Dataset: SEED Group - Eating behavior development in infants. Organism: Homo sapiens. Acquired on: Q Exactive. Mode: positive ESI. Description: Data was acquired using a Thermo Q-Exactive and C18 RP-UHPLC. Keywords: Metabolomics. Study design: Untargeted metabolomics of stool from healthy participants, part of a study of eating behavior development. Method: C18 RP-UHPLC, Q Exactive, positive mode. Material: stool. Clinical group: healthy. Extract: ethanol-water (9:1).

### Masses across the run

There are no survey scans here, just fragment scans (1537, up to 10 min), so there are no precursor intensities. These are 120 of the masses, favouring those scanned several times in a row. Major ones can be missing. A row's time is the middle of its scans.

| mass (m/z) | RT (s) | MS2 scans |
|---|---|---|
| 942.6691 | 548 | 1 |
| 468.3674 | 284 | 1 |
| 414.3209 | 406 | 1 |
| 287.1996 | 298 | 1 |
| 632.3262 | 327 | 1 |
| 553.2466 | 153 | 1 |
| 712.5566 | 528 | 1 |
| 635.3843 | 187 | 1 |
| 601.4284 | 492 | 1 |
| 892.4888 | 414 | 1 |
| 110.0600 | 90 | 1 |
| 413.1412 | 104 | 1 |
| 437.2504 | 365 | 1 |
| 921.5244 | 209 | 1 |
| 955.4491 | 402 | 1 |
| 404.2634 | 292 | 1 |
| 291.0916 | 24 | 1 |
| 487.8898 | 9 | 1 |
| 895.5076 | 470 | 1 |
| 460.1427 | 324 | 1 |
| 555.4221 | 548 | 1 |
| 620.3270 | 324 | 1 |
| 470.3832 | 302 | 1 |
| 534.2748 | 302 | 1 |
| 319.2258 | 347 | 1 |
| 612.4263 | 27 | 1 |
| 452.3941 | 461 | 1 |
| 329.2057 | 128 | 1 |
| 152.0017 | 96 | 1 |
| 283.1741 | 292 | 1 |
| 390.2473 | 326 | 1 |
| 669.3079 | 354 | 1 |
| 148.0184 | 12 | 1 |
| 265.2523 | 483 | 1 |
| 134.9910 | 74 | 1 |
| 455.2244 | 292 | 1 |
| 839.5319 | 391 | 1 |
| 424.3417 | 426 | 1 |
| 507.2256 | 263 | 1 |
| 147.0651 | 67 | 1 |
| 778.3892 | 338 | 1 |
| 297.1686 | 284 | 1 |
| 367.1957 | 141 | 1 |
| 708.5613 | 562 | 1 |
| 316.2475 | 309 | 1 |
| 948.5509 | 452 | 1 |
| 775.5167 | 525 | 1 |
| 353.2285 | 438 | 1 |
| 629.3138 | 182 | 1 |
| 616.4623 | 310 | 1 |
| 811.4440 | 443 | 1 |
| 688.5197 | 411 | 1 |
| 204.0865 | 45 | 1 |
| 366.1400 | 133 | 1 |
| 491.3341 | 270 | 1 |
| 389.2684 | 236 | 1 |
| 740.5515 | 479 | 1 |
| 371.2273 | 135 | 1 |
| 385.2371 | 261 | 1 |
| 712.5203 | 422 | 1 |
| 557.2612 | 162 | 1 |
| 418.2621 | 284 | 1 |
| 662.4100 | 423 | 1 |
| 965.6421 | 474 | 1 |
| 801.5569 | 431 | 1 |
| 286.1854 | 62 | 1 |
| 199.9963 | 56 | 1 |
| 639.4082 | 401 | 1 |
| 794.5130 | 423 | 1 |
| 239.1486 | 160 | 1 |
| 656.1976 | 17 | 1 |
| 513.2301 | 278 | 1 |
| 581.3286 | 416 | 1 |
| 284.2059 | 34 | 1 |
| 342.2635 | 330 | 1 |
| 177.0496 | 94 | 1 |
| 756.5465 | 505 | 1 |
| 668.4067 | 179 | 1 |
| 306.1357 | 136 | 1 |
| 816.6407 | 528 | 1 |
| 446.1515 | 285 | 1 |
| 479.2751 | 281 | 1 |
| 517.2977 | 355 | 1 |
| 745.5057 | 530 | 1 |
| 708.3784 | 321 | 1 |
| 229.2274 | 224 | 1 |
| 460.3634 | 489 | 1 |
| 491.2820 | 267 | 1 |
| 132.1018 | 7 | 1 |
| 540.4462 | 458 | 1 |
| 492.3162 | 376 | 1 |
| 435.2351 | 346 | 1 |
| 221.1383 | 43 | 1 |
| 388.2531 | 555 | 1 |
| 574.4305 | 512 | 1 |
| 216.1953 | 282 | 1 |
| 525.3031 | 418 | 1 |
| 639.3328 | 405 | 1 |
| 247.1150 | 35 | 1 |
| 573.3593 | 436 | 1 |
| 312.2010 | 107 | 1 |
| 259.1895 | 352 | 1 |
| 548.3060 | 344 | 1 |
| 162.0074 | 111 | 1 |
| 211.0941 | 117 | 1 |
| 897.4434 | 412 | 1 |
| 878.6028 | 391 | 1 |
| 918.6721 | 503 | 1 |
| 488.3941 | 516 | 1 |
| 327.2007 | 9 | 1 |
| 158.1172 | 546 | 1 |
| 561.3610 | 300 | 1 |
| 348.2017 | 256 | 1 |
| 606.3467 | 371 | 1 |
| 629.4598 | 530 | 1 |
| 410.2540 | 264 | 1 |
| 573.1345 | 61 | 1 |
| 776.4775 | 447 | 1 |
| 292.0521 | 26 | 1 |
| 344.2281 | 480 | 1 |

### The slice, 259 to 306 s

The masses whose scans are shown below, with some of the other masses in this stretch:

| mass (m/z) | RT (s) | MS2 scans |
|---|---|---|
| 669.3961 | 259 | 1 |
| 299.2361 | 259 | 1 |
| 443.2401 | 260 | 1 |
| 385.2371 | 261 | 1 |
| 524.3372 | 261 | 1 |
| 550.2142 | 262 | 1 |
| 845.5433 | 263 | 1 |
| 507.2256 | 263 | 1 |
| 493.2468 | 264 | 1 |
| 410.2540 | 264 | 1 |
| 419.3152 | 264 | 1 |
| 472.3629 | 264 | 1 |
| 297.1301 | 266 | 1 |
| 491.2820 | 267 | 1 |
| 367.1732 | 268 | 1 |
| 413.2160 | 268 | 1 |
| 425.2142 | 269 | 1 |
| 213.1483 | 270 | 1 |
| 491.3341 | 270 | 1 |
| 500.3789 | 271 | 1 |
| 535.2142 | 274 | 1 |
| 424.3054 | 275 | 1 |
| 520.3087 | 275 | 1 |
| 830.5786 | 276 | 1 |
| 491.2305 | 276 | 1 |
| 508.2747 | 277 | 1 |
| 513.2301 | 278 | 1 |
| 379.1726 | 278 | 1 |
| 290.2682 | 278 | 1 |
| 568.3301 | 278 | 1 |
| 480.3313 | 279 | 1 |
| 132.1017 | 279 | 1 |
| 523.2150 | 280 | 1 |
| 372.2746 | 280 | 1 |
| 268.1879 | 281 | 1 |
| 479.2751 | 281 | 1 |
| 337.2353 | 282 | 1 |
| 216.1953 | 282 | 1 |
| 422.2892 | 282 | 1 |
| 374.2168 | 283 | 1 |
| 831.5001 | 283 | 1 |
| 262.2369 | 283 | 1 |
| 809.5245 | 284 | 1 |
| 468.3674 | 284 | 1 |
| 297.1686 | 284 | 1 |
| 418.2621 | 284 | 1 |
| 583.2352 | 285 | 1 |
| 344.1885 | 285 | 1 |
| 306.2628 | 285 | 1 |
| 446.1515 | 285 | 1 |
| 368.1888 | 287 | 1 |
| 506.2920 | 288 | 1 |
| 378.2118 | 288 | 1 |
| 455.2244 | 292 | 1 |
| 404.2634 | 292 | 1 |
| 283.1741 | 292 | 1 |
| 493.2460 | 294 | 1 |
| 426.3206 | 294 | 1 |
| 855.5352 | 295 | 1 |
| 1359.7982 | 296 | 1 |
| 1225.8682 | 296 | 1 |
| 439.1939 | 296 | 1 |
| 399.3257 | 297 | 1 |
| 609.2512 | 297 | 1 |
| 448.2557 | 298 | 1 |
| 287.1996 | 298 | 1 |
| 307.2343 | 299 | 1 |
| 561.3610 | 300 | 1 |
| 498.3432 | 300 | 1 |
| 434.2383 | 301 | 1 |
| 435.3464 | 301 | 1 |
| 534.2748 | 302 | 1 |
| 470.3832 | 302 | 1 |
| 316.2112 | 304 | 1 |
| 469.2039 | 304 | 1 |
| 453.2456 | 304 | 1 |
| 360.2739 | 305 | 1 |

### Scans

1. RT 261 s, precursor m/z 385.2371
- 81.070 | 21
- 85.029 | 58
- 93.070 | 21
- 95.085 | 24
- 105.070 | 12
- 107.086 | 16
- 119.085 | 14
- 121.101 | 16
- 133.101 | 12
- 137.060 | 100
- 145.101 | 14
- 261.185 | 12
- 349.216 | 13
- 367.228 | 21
Fragment formulas: 137.060 C8H9O2+, 95.085 C7H11+, 85.029 C4H5O2+. Ion formula C24H33O4+; adduct and structure open. Estimated probability 1.00.

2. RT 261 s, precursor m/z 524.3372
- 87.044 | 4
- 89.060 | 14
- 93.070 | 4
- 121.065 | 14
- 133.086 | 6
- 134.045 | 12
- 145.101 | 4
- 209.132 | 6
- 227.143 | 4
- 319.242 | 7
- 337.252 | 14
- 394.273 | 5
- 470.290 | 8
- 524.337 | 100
Ion formula probably C32H46NO5+. A better scan would help confirm this. Estimated probability 0.78.

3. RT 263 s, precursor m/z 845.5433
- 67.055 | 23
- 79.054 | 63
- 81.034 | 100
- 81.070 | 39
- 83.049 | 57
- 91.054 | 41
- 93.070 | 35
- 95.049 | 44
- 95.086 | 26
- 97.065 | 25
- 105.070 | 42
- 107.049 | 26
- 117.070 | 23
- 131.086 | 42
Ion formula probably C48H77O12+. Another ion of the same compound would help confirm this. Estimated probability 0.57.

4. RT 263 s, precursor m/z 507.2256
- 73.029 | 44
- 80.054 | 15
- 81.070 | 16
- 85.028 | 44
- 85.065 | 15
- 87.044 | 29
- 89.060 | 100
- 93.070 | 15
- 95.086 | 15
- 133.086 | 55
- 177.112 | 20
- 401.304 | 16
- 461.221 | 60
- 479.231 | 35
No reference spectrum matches. Ranked ion formulas (unconfirmed): C19H39O15+ 0.08. Losses from the precursor: CO to 479.231, CH2O2 to 461.221. Small ions: 89.060 C4H9O2+, 87.044 C4H7O2+, 85.028 C4H5O2+, 81.070 C6H9+, 73.029 C3H5O2+. Possible markers: 89.060 (polyethylene glycol unit).

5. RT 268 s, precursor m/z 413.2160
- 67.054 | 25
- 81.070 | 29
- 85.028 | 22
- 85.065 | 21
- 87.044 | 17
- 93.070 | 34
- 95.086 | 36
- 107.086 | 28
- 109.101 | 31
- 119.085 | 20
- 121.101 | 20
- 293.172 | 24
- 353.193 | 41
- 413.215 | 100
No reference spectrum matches. No confident formula. Small ions: 109.101 C8H13+, 107.086 C8H11+, 95.086 C7H11+, 93.070 C7H9+, 81.070 C6H9+.

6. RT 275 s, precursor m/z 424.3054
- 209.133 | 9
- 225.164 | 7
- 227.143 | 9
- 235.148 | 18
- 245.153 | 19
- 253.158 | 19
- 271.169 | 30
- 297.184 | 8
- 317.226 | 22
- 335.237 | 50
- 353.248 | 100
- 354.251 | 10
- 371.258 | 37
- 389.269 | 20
[M+NH4]+ of C24H38O5; best candidate, uncertain: 7-Ketodeoxycholic acid, CC(CCC(=O)O)C1CCC2C3C(=O)CC4CC(O)CCC4(C)C3CC(O)C12C. Estimated probability 0.67. Class: Steroids and steroid derivatives.
Chance of each structure for C24H38O5 [M+NH4]+: 7-Ketodeoxycholic acid, CC(CCC(=O)O)C1CCC2C3C(=O)CC4CC(O)CCC4(C)C3CC(O)C12C: 0.67; not listed: 0.33

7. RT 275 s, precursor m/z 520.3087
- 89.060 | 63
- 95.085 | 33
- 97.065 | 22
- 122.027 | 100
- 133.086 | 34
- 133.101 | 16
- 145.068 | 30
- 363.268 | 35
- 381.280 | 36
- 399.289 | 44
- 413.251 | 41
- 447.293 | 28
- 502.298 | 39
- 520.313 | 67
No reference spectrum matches. No confident formula. Losses from the precursor: H2O to 502.298. Small ions: 95.085 C7H11+, 89.060 C4H9O2+. Possible markers: 89.060 (polyethylene glycol unit).

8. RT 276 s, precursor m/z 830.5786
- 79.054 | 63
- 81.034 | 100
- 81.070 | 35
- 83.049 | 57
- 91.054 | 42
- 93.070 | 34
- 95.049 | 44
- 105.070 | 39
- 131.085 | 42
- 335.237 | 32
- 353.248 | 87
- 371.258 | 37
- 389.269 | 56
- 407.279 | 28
Comes out with scan 6, and the two masses fit one molecule, C24H38O5, as [M+NH4]+ there and [2M+NH4]+ here. That would make the ion C48H80NO10+.

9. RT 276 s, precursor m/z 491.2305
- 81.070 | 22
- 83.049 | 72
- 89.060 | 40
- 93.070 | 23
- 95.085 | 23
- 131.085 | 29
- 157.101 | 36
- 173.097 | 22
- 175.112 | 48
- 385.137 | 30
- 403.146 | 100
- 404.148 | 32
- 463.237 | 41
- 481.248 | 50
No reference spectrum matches. No confident formula. Losses from the precursor: CO to 463.237. Small ions: 157.101 C12H13+, 131.085 C10H11+, 95.085 C7H11+, 89.060 C4H9O2+, 83.049 C5H7O+. Possible markers: 89.060 (polyethylene glycol unit).

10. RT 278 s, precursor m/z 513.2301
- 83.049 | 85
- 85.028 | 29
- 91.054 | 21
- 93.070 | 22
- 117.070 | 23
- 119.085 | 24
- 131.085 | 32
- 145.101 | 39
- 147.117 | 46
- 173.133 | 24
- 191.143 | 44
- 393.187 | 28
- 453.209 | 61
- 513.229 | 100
Likely formula C23H38O11 ([M+Na]+, ion C23H38NaO11+). Another ion of the same compound would help confirm this. Estimated probability 0.84.

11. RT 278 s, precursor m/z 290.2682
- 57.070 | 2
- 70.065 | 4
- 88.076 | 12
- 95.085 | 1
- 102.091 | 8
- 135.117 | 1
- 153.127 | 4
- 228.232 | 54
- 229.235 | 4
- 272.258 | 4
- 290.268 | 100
Assigned ions: 228.232 C14H30NO+, 102.091 C5H12NO+, 88.076 C4H10NO+, 70.065 C4H8N+. Likely 2-[decyl-[2-(2-hydroxyethoxy)ethyl]amino]ethanol, CCCCCCCCCCN(CCO)CCOCCO or a close isomer (C16H35NO3, [M+H]+). Estimated probability 0.73. Class: Organonitrogen compounds.

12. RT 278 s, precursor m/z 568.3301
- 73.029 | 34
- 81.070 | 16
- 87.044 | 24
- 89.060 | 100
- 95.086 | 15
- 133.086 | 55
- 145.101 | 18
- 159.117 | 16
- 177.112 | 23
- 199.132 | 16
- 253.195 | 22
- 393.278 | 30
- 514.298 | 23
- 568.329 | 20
Ion formula C30H50NO7S+; adduct and structure open. A better scan would help confirm this. Estimated probability 0.90.

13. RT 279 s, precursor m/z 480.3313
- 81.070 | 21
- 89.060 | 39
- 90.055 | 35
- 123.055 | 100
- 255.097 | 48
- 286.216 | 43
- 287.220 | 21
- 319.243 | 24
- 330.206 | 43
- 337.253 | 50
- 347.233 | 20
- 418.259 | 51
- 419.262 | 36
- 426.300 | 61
Peaks explained: 426.300 C27H40NO3+, 418.259 C24H36NO5+, 337.253 C24H33O+. Ion formula C27H46NO6+; adduct and structure open. Estimated probability 0.99. Class: Steroids and steroid derivatives.

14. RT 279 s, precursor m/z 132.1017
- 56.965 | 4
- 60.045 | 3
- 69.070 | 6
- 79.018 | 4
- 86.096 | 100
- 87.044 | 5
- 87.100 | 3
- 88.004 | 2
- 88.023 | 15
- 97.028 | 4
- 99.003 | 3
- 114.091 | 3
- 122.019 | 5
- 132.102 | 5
Tentatively Leucine, CC(C)CC(N)C(=O)O or a related isomer (C6H13NO2, [M+H]+). Estimated probability 0.50. Class: Carboxylic acids and derivatives.

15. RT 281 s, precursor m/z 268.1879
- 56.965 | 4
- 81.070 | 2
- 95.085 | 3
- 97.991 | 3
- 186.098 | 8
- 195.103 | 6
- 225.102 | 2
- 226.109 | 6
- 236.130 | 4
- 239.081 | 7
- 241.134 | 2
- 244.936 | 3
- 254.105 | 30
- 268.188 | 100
Ion formula C13H27NNaO3+; adduct and structure open. Another ion of the same compound would help confirm this.

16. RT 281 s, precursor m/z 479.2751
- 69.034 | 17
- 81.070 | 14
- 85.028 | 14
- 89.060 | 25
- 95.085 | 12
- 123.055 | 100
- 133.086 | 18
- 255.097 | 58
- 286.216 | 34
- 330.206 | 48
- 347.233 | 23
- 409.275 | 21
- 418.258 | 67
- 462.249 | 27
Ion formula probably C25H39N2O7+. Estimated probability 0.88.

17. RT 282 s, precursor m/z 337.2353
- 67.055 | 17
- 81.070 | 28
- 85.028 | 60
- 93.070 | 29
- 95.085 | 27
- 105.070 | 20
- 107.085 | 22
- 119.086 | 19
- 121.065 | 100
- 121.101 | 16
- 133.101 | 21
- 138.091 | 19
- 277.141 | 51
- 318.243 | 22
Ion formula probably C20H33O4+. Estimated probability 0.84.

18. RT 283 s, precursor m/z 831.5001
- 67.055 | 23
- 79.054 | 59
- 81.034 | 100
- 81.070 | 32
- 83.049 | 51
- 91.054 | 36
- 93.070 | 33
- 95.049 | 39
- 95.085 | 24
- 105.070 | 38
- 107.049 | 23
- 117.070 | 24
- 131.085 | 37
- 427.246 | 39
Ion formula probably C48H72NaO10+. Another ion of the same compound would help confirm this. Estimated probability 0.69.

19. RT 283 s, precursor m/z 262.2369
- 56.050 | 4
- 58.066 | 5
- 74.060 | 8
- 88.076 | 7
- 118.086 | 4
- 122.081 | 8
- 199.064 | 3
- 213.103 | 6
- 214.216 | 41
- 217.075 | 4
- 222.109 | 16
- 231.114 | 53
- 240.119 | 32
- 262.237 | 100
Ion formula probably C14H32NO3+. A better scan would help confirm this.

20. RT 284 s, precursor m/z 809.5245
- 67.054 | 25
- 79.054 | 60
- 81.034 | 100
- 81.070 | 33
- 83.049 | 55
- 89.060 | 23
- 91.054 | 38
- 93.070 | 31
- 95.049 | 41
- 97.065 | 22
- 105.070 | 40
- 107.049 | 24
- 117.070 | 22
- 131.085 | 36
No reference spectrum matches. No confident formula. Small ions: 105.070 C8H9+, 95.049 C6H7O+, 83.049 C5H7O+, 81.034 C5H5O+, 79.054 C6H7+.

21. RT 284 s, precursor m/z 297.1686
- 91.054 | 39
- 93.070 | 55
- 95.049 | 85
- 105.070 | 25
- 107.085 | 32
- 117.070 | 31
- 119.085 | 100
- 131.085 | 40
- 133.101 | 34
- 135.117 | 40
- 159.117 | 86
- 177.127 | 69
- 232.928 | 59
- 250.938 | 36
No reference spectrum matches. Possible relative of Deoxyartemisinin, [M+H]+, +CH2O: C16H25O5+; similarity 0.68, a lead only. Ranked ion formulas (unconfirmed): C16H25O5+ 0.41. Losses from the precursor: C6H10O5 to 135.117. Small ions: 159.117 C12H15+, 131.085 C10H11+, 119.085 C9H11+, 95.049 C6H7O+, 93.070 C7H9+.

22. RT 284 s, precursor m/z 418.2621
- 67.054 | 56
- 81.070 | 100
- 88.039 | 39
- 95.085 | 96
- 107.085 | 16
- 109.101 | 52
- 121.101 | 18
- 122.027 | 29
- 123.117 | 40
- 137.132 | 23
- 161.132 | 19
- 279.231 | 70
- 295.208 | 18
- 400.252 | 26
Likely formula C21H39NO5S ([M+H]+, ion C21H40NO5S+). Estimated probability 0.89.
Chance of each structure for C21H39NO5S [M+H]+: CCCCCC(O)C(CC=CCCCCCCCC(=O)O)SCC(N)C(=O)O (in silico): 0.12; not listed: 0.88

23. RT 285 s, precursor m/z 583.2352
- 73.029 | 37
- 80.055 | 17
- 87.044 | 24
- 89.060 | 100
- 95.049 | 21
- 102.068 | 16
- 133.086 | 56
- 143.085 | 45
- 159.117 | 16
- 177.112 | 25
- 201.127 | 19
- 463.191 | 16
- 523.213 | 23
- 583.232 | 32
Ion formula probably C26H40NaO13+. A better scan would help confirm this. Estimated probability 0.73.

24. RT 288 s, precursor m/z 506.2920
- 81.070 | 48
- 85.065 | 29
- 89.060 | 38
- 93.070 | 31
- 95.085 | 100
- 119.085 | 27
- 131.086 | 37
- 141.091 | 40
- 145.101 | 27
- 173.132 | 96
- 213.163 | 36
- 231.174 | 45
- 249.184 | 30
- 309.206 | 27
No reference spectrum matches. No confident formula. Small ions: 173.132 C13H17+, 141.091 C8H13O2+, 95.085 C7H11+, 89.060 C4H9O2+, 81.070 C6H9+. Possible markers: 89.060 (polyethylene glycol unit).

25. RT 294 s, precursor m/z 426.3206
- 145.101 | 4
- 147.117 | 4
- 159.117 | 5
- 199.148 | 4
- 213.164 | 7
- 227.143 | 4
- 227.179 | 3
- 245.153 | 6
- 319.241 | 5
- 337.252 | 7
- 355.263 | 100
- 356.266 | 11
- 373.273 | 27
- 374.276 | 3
[M+NH4]+, C24H40O5, CC(CCC(=O)O)C1CCC2C3C(O)CC4CC(O)CCC4(C)C3CC(O)C12C, cholic acid [level 2]. Belongs to Steroids and steroid derivatives.

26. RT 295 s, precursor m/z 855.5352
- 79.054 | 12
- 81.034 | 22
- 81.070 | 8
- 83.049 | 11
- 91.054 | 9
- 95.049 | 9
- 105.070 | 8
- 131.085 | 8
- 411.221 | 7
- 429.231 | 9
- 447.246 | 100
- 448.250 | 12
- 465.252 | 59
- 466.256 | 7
Comes out with scan 25, and together they fit one molecule, C24H40O5, as [M+NH4]+ there and [2M+K]+ here. That would make the ion C48H80KO10+.

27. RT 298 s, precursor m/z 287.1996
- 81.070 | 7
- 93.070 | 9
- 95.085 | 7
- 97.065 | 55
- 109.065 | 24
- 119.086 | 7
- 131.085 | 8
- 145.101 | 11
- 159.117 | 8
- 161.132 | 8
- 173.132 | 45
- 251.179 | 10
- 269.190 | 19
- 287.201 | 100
Likely formula C19H26O2 ([M+H]+, ion C19H27O2+). Estimated probability 0.94. Class: Steroids and steroid derivatives.
Chance of each structure for C19H26O2 [M+H]+: CC12CCC3C(CCC4=CC(=O)CCC43C)C1=CCC2O: 0.45; CC1CC2=CC(=O)CCC2C2CCC3(C)C(=O)CCC3C12: 0.05; CC1CC2C(CCC3(C)C(=O)CCC23)C2CCC(=O)C=C12: 0.04; not listed: 0.46

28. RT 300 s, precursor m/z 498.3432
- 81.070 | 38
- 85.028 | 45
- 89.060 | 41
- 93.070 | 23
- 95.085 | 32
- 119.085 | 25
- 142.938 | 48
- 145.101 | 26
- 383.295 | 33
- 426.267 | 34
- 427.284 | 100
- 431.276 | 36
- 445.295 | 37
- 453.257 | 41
Likely formula C27H44O7 ([M+NH4]+, ion C27H48NO7+). A better scan would help confirm this. Estimated probability 0.76.
Chance of each structure for C27H44O7 [M+NH4]+: CCOC(=O)OC1CCC2(C)C(C1)CC(O)C1C2CC(O)C2(C)C(C(C)CCC(=O)O)CCC12: 0.23; CCOC(=O)OC(=O)CCC(C)C1CCC2C3C(O)CC4CC(O)CCC4(C)C3CC(O)C12C: 0.06; CC(O)C(=O)OC1CCC2(C)C(C1)CC(O)C1C2CC(O)C2(C)C(C(C)CCC(=O)O)CCC12 (in silico): 0.04; COC(=O)COC(=O)CCC(C)C1CCC2C3C(O)CC4CC(O)CCC4(C)C3CC(O)C12C: 0.03; not listed: 0.64

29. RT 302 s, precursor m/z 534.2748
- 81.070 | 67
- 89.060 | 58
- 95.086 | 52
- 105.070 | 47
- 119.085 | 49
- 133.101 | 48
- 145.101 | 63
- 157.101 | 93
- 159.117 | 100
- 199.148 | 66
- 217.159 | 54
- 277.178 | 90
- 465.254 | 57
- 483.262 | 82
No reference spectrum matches. No confident formula. Small ions: 159.117 C12H15+, 157.101 C12H13+, 145.101 C11H13+, 89.060 C4H9O2+, 81.070 C6H9+. Possible markers: 89.060 (polyethylene glycol unit).

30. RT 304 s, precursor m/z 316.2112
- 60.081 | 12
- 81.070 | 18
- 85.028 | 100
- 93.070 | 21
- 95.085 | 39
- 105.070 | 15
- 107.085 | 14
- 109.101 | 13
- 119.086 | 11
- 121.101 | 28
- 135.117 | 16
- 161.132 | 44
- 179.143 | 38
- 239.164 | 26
Assigned product ions: 239.164 C14H23O3+, 179.143 C12H19O+, 161.132 C12H17+, 95.085 C7H11+, 93.070 C7H9+, 85.028 C4H5O2+. Lipid: CAR 9:1;O (C16H29NO5, [M+H]+).

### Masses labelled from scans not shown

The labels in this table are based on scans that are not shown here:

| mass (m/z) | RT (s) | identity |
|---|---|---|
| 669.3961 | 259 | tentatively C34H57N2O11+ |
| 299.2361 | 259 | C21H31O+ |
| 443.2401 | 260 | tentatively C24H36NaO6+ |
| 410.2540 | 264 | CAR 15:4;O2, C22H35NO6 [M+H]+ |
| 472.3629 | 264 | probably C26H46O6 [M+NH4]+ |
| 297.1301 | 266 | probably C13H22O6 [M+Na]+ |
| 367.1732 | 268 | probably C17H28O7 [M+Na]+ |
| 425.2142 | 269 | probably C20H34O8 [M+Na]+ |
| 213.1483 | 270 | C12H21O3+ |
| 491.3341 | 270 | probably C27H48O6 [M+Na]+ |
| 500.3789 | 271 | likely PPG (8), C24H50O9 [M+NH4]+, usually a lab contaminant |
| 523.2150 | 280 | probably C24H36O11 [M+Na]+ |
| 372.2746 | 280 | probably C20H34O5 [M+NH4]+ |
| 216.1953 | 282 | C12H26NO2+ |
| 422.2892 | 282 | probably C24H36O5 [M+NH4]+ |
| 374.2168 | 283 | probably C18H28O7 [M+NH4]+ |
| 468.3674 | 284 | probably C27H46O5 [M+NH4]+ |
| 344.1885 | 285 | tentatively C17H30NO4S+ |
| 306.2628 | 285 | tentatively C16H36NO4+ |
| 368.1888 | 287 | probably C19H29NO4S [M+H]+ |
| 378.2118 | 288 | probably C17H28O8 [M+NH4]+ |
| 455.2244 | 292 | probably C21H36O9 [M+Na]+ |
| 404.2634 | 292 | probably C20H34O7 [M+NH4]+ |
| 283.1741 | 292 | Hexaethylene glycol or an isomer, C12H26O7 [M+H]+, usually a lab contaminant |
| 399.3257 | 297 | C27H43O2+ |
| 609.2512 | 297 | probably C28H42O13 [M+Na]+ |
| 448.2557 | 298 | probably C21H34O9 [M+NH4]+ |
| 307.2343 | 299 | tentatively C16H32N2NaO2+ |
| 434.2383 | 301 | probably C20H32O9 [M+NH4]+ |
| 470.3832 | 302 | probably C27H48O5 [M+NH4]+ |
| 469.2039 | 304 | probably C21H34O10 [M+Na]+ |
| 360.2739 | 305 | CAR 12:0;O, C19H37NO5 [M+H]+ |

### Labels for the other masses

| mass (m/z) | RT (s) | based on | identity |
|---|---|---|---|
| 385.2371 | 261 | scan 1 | C24H33O4+ |
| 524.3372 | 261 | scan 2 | tentatively C32H46NO5+ |
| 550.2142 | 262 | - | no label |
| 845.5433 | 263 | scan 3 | tentatively C48H77O12+ |
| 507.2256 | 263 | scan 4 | no label |
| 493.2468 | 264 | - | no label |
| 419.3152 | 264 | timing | probably [M+H-2H2O]+ of the molecule that gives 472.3629 (C26H46O6) |
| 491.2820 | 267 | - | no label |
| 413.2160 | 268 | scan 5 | no label |
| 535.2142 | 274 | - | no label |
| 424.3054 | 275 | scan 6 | tentatively 7-Ketodeoxycholic acid, C24H38O5 [M+NH4]+ |
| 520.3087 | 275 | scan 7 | no label |
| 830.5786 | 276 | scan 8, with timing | probably [2M+NH4]+ of the molecule that gives 424.3054 (tentatively 7-Ketodeoxycholic acid) |
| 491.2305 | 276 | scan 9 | no label |
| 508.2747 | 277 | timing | probably [M+NH4]+ of the molecule that gives 513.2301 (C23H38O11) |
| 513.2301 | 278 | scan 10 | probably C23H38O11 [M+Na]+ |
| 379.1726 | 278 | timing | probably [M+Na]+ of the molecule that gives 374.2168 (C18H28O7) |
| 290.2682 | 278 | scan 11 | likely 2-[decyl-[2-(2-hydroxyethoxy)ethyl]amino]ethanol or an isomer, C16H35NO3 [M+H]+, usually a lab contaminant |
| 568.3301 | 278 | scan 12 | probably C30H50NO7S+ |
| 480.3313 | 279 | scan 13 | C27H46NO6+ |
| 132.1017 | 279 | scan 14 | tentatively Leucine or an isomer, C6H13NO2 [M+H]+ |
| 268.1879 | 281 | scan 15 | probably C13H27NNaO3+ |
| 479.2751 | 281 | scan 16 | tentatively C25H39N2O7+ |
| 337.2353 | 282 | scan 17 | tentatively C20H33O4+ |
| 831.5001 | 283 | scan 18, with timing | probably [2M+Na]+ of the molecule that gives 422.2892 (C24H36O5) |
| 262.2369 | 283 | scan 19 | tentatively C14H32NO3+ |
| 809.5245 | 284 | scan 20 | no label |
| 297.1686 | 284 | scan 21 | no label |
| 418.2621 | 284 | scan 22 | probably C21H39NO5S [M+H]+ |
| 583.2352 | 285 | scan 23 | tentatively C26H40NaO13+ |
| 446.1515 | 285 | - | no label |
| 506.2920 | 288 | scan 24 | no label |
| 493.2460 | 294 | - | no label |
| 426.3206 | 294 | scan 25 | putatively cholic acid, C24H40O5 [M+NH4]+ |
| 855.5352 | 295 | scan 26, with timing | probably [2M+K]+ of the molecule that gives 426.3206 (putatively cholic acid) |
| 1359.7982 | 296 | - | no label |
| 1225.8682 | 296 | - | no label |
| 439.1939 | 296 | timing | probably [M+Na]+ of the molecule that gives 434.2383 (C20H32O9) |
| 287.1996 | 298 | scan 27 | probably C19H26O2 [M+H]+ |
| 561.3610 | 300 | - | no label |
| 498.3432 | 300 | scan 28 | probably C27H44O7 [M+NH4]+ |
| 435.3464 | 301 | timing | probably [M+H-H2O]+ of the molecule that gives 470.3832 (C27H48O5) |
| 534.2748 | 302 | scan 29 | no label |
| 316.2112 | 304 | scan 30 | CAR 9:1;O, C16H29NO5 [M+H]+ |
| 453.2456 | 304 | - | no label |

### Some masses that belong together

- At 264 s, 2 masses probably come from one molecule, C26H46O6: 472.3629 [M+NH4]+ and 419.3152 [M+H-2H2O]+.
- At 275 s, 2 masses probably come from one molecule, tentatively 7-Ketodeoxycholic acid (C24H38O5): 424.3054 [M+NH4]+ and 830.5786 [2M+NH4]+.
- At 278 s, 2 masses probably come from one molecule, C23H38O11: 513.2301 [M+Na]+ and 508.2747 [M+NH4]+.
- At 282 s, 2 masses probably come from one molecule, C24H36O5: 422.2892 [M+NH4]+ and 831.5001 [2M+Na]+.
- At 283 s, 2 masses probably come from one molecule, C18H28O7: 374.2168 [M+NH4]+ and 379.1726 [M+Na]+.
- At 294 s, 2 masses probably come from one molecule, putatively cholic acid (C24H40O5): 426.3206 [M+NH4]+ and 855.5352 [2M+K]+.
- At 301 s, 2 masses probably come from one molecule, C20H32O9: 434.2383 [M+NH4]+ and 439.1939 [M+Na]+.
- At 302 s, 2 masses probably come from one molecule, C27H48O5: 470.3832 [M+NH4]+ and 435.3464 [M+H-H2O]+.